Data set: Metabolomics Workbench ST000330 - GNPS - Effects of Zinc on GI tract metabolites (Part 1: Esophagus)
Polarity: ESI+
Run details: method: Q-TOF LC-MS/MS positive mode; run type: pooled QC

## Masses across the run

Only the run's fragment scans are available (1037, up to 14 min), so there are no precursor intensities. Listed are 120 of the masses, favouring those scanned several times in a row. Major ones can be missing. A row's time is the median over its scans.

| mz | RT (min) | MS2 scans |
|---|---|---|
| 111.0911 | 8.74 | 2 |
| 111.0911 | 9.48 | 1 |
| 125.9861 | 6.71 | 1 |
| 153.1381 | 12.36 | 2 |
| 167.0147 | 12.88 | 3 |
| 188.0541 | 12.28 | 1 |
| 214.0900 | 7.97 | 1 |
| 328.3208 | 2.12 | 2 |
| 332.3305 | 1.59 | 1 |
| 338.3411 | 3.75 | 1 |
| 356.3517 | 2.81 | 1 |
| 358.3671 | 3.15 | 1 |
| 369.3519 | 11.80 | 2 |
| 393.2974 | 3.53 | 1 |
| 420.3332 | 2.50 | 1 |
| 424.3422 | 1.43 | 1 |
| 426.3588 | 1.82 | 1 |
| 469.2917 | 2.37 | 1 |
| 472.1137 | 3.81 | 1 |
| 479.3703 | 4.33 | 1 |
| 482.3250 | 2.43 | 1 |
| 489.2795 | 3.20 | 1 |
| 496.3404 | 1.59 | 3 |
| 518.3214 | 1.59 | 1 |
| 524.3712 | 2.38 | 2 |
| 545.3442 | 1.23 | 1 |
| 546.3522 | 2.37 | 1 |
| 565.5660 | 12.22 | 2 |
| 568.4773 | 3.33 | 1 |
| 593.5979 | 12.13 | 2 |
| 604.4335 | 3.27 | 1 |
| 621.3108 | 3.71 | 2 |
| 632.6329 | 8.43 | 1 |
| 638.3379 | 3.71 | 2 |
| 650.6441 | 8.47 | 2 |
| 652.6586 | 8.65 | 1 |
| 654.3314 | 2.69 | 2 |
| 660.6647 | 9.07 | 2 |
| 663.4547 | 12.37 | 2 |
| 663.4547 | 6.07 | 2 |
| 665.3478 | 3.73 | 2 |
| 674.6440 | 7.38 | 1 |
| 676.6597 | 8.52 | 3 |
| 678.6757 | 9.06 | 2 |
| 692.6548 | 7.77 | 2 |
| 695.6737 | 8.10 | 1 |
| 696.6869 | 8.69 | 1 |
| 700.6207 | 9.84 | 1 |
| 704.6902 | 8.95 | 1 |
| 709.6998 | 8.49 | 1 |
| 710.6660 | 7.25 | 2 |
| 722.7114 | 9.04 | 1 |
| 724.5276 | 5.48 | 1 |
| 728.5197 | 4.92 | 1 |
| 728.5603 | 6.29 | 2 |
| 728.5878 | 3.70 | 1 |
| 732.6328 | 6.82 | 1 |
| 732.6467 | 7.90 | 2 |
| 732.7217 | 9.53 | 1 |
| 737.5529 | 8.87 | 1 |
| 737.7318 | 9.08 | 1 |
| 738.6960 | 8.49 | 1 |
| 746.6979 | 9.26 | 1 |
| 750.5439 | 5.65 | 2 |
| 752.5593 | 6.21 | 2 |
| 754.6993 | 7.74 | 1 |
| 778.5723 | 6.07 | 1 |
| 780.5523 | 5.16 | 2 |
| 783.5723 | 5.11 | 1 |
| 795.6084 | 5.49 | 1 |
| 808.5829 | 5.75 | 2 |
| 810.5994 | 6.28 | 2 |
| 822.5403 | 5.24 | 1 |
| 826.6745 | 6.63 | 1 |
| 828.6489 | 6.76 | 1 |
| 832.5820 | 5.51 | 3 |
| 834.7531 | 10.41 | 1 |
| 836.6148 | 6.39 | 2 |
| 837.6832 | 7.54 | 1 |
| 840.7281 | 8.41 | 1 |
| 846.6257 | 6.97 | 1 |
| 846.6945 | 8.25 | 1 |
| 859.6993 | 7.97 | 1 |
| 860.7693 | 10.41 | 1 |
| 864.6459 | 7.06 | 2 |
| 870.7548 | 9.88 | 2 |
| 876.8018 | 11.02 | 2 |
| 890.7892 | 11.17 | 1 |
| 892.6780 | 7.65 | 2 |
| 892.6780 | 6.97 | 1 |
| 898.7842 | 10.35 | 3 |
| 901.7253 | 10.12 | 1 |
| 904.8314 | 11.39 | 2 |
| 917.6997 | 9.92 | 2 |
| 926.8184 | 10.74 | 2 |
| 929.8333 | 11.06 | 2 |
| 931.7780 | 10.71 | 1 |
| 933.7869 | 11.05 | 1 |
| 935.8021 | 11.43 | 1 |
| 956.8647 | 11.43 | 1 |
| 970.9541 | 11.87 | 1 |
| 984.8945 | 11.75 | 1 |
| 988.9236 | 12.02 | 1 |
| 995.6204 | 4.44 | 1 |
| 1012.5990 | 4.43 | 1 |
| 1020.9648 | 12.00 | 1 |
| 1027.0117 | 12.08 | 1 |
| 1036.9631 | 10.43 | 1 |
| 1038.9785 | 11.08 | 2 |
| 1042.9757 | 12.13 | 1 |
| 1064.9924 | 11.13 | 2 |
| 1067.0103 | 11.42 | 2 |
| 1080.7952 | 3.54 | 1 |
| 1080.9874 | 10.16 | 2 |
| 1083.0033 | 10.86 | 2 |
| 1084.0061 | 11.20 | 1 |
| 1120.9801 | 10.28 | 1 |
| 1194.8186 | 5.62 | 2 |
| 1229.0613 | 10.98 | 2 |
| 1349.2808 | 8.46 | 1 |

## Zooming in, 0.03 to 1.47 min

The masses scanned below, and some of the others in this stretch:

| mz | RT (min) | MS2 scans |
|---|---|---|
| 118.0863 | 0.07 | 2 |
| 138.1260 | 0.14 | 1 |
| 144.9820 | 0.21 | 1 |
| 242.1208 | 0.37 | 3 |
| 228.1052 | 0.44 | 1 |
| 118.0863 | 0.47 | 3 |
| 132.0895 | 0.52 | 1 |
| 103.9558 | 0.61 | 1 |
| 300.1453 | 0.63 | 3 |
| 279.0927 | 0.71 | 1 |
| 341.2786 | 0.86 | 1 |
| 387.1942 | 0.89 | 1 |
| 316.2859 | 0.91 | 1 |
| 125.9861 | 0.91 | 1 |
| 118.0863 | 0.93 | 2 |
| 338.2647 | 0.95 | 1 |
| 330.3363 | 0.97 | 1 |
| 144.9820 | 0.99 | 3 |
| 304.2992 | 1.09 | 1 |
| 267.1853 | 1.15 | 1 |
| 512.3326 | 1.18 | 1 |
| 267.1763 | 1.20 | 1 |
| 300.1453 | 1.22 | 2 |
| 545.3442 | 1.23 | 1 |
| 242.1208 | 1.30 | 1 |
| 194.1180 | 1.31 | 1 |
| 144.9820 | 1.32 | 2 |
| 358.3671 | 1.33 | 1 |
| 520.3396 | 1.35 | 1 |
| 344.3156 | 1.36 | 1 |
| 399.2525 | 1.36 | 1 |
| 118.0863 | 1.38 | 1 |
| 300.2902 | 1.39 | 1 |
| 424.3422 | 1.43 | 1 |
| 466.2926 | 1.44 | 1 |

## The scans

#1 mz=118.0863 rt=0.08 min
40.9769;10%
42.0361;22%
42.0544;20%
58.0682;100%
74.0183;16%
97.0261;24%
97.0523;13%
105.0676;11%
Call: Ion formula probably C5H12NO2+. Much of the strong signal is not assigned to this ion.

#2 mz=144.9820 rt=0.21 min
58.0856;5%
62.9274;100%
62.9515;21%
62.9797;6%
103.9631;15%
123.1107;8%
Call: Likely inorganic or metal-containing ion. (p = 0.65)

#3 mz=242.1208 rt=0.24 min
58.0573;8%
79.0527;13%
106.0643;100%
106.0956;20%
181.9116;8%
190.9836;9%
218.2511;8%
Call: Likely formula C12H19NO2S ([M+H]+, ion C12H20NO2S+). (p = 0.74).
Peak assignments: 106.0643 C7H8N+ loss of C5H12O2S

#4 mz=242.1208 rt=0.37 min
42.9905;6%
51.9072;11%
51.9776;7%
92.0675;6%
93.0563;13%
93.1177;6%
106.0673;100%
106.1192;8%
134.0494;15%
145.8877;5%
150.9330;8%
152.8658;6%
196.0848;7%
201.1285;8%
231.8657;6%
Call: Ion formula probably C12H20NO2S+. This scan alone may not settle the call. (p = 0.75).
Peak assignments: 93.0563 C6H7N+•; 106.0673 C4H12NS+ loss of C8H8O2

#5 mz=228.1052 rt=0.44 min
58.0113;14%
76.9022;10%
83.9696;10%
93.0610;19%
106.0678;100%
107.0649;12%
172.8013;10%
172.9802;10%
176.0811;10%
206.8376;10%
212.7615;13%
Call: Likely formula C11H17NO2S ([M+H]+, ion C11H18NO2S+).

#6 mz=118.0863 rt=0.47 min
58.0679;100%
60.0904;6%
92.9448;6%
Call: Composition C5H12NO2+; not identified further. Much of the strong signal is not assigned to this ion.

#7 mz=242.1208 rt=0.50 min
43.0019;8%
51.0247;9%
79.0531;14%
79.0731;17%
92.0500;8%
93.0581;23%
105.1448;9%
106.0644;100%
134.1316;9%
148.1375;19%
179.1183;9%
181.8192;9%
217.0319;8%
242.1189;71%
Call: Ion formula probably C12H20NO2S+. (p = 0.76).
Peak assignments: 79.0531 C6H7+ loss of C6H13NO2S; 106.0644 C7H8N+ loss of C5H12O2S; 242.1189 C12H20NO2S+ (precursor)

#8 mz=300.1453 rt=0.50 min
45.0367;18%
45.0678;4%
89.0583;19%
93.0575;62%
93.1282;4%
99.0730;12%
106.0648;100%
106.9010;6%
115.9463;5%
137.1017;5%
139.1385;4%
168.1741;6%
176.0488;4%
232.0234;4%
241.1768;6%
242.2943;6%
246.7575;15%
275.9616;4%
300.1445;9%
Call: No confident match or formula.

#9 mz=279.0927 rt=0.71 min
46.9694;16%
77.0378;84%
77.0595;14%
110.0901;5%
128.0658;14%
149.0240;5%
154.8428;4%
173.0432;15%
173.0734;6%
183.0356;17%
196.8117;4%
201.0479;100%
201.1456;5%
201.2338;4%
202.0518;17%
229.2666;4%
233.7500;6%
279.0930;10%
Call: No annotation.

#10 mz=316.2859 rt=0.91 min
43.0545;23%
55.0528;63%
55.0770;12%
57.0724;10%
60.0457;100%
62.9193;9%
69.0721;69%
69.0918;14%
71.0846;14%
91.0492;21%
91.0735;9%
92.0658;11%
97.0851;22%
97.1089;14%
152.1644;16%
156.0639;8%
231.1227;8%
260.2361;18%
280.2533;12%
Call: Unknown.

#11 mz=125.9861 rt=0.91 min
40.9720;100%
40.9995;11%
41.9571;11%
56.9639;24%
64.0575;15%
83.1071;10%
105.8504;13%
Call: Likely inorganic or metal-containing ion. (p = 0.80)

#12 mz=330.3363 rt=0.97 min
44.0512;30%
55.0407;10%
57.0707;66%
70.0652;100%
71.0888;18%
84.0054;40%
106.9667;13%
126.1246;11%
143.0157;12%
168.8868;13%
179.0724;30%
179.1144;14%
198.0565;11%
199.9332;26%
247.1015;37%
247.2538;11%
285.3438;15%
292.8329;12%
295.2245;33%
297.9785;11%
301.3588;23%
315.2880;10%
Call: Ion formula probably C20H44NO2+. Much of the strong signal is not assigned to this ion.

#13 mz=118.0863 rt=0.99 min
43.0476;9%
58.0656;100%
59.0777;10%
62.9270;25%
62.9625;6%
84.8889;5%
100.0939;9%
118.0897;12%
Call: Composition C5H12NO2+; not identified further. (p = 0.98).
Peak assignments: 58.0656 C3H8N+ loss of C2H4O2

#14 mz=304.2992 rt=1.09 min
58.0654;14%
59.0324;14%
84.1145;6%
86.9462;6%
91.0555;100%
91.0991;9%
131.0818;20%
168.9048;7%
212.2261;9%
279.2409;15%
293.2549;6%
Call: Tentatively Benzododecinium, CCCCCCCCCCCC[N+](C)(C)Cc1ccccc1 or a related isomer (C21H38N, [M]+).

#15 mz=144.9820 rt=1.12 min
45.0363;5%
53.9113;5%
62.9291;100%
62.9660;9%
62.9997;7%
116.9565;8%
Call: Likely inorganic or metal-containing ion. (p = 0.65)

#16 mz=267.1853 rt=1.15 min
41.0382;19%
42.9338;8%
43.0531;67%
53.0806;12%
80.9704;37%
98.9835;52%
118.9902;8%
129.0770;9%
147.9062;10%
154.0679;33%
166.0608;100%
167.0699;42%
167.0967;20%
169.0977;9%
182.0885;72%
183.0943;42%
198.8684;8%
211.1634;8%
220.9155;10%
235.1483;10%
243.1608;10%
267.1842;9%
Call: No confident match or formula.

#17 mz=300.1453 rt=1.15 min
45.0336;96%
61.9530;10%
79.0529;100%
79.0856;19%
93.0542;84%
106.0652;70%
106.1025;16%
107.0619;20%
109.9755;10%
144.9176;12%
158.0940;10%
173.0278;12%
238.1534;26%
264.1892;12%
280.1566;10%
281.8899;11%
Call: No confident match or formula.

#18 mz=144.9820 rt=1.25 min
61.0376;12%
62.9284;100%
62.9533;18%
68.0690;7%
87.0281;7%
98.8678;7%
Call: Likely inorganic or metal-containing ion. (p = 0.65)

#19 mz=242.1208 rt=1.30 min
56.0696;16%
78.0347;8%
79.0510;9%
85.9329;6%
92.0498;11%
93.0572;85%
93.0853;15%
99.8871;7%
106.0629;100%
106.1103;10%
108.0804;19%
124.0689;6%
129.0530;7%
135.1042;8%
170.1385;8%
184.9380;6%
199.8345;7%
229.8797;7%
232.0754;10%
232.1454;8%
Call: Ion formula probably C12H20NO2S+. This scan alone may not settle the call. Much of the strong signal is not assigned to this ion.

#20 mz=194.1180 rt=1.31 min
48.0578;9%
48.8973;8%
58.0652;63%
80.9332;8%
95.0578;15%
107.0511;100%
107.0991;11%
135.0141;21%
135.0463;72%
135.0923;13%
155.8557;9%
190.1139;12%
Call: Ion formula probably C11H16NO2+. The call may need more than this one scan. Much of the strong signal is not assigned to this ion.

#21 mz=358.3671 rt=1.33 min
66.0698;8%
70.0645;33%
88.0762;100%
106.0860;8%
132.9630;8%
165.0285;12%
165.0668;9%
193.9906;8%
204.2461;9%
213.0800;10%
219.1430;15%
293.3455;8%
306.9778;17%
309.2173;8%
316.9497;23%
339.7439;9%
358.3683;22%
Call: Not annotated.

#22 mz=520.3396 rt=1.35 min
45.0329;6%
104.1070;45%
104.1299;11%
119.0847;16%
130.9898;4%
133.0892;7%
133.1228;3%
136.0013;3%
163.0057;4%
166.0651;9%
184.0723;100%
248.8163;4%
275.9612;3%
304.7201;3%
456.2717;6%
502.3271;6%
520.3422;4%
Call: Fragments are those of a lysophosphatidylcholine. Mass fits LPC 18:2, C26H50NO7P, as [M+H]+.
Peak assignments: 45.0329 C2H5O+; 104.1070 C5H14NO+; 119.0847 C9H11+; 166.0651 C12H8N+; 184.0723 C5H15NO4P+; 502.3271 C26H49NO6P+ loss of H2O; 520.3422 C26H51NO7P+ (precursor)

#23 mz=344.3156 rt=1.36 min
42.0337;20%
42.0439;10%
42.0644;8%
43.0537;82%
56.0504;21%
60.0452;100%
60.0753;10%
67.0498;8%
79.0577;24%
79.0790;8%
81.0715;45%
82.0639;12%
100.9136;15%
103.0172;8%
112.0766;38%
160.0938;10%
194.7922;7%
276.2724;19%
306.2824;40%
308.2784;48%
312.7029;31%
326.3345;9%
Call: Ion formula probably C20H42NO3+.

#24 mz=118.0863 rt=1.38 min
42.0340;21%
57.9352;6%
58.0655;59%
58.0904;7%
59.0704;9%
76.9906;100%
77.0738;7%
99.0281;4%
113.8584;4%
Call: Composition C5H12NO2+; not identified further. Much of the strong signal is not assigned to this ion.

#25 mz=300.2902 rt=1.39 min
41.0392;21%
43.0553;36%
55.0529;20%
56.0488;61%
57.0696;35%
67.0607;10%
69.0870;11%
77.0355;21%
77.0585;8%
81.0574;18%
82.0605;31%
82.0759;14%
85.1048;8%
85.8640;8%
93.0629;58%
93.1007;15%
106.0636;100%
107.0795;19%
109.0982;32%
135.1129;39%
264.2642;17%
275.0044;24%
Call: Ion formula probably C18H38NO2+. Much of the strong signal is not assigned to this ion.

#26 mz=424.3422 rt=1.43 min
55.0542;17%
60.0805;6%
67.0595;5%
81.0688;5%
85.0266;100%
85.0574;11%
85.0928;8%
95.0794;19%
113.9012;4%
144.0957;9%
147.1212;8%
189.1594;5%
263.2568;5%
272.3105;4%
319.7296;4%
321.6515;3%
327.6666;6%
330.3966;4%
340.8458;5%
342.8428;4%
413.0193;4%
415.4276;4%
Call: Composition C25H46NO4+; not identified further. Much of the strong signal is not assigned to this ion.

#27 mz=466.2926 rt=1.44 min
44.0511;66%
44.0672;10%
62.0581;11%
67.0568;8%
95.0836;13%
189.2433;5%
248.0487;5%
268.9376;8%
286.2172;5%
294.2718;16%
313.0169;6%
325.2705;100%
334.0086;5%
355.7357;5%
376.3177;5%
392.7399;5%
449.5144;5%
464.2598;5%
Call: Level 3: LPE 17:1 | C22H44NO7P | [M+H]+.

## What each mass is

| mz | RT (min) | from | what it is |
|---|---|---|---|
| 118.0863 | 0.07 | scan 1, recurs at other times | tentatively C5H12NO2+ (the spectrum may be mixed) (perhaps background, or a peak's tail) |
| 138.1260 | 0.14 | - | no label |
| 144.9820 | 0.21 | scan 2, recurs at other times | probably an inorganic or metal-containing ion (perhaps background, or a peak's tail) |
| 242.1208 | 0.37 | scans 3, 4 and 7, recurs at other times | probably C12H19NO2S [M+H]+ (perhaps background, or a peak's tail) |
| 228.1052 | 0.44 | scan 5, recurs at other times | probably C11H17NO2S [M+H]+ (perhaps background, or a peak's tail) |
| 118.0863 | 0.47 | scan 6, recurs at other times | probably C5H12NO2+ (the spectrum may be mixed) (perhaps background, or a peak's tail) |
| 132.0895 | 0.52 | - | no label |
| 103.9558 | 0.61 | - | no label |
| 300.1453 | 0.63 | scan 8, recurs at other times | no label (perhaps background, or a peak's tail) |
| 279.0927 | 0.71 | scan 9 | no label |
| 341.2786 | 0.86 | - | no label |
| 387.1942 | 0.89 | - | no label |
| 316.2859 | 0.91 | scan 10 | no label |
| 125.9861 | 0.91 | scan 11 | probably an inorganic or metal-containing ion |
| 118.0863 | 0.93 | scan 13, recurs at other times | C5H12NO2+ (perhaps background, or a peak's tail) |
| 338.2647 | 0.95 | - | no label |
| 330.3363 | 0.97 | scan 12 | tentatively C20H44NO2+ (the spectrum may be mixed) |
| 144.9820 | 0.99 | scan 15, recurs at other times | probably an inorganic or metal-containing ion (perhaps background, or a peak's tail) |
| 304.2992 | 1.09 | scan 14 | tentatively Benzododecinium or an isomer, C21H38N [M]+, usually a lab contaminant |
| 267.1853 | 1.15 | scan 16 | no label |
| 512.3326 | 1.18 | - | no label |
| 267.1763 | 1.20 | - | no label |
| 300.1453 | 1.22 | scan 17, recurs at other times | no label (perhaps background, or a peak's tail) |
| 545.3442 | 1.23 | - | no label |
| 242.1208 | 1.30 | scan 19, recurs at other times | tentatively C12H20NO2S+ (the spectrum may be mixed) (perhaps background, or a peak's tail) |
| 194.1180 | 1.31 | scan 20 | tentatively C11H16NO2+ (the spectrum may be mixed) |
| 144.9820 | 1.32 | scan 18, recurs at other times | probably an inorganic or metal-containing ion (perhaps background, or a peak's tail) |
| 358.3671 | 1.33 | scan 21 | no label |
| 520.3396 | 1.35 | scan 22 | LPC 18:2, C26H50NO7P [M+H]+ |
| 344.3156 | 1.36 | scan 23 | tentatively C20H42NO3+ |
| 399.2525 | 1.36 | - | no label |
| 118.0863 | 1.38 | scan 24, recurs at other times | probably C5H12NO2+ (the spectrum may be mixed) (perhaps background, or a peak's tail) |
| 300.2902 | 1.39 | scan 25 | tentatively C18H38NO2+ (the spectrum may be mixed) |
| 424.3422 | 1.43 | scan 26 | probably C25H46NO4+ (the spectrum may be mixed) |
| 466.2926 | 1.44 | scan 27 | LPE 17:1, C22H44NO7P [M+H]+ |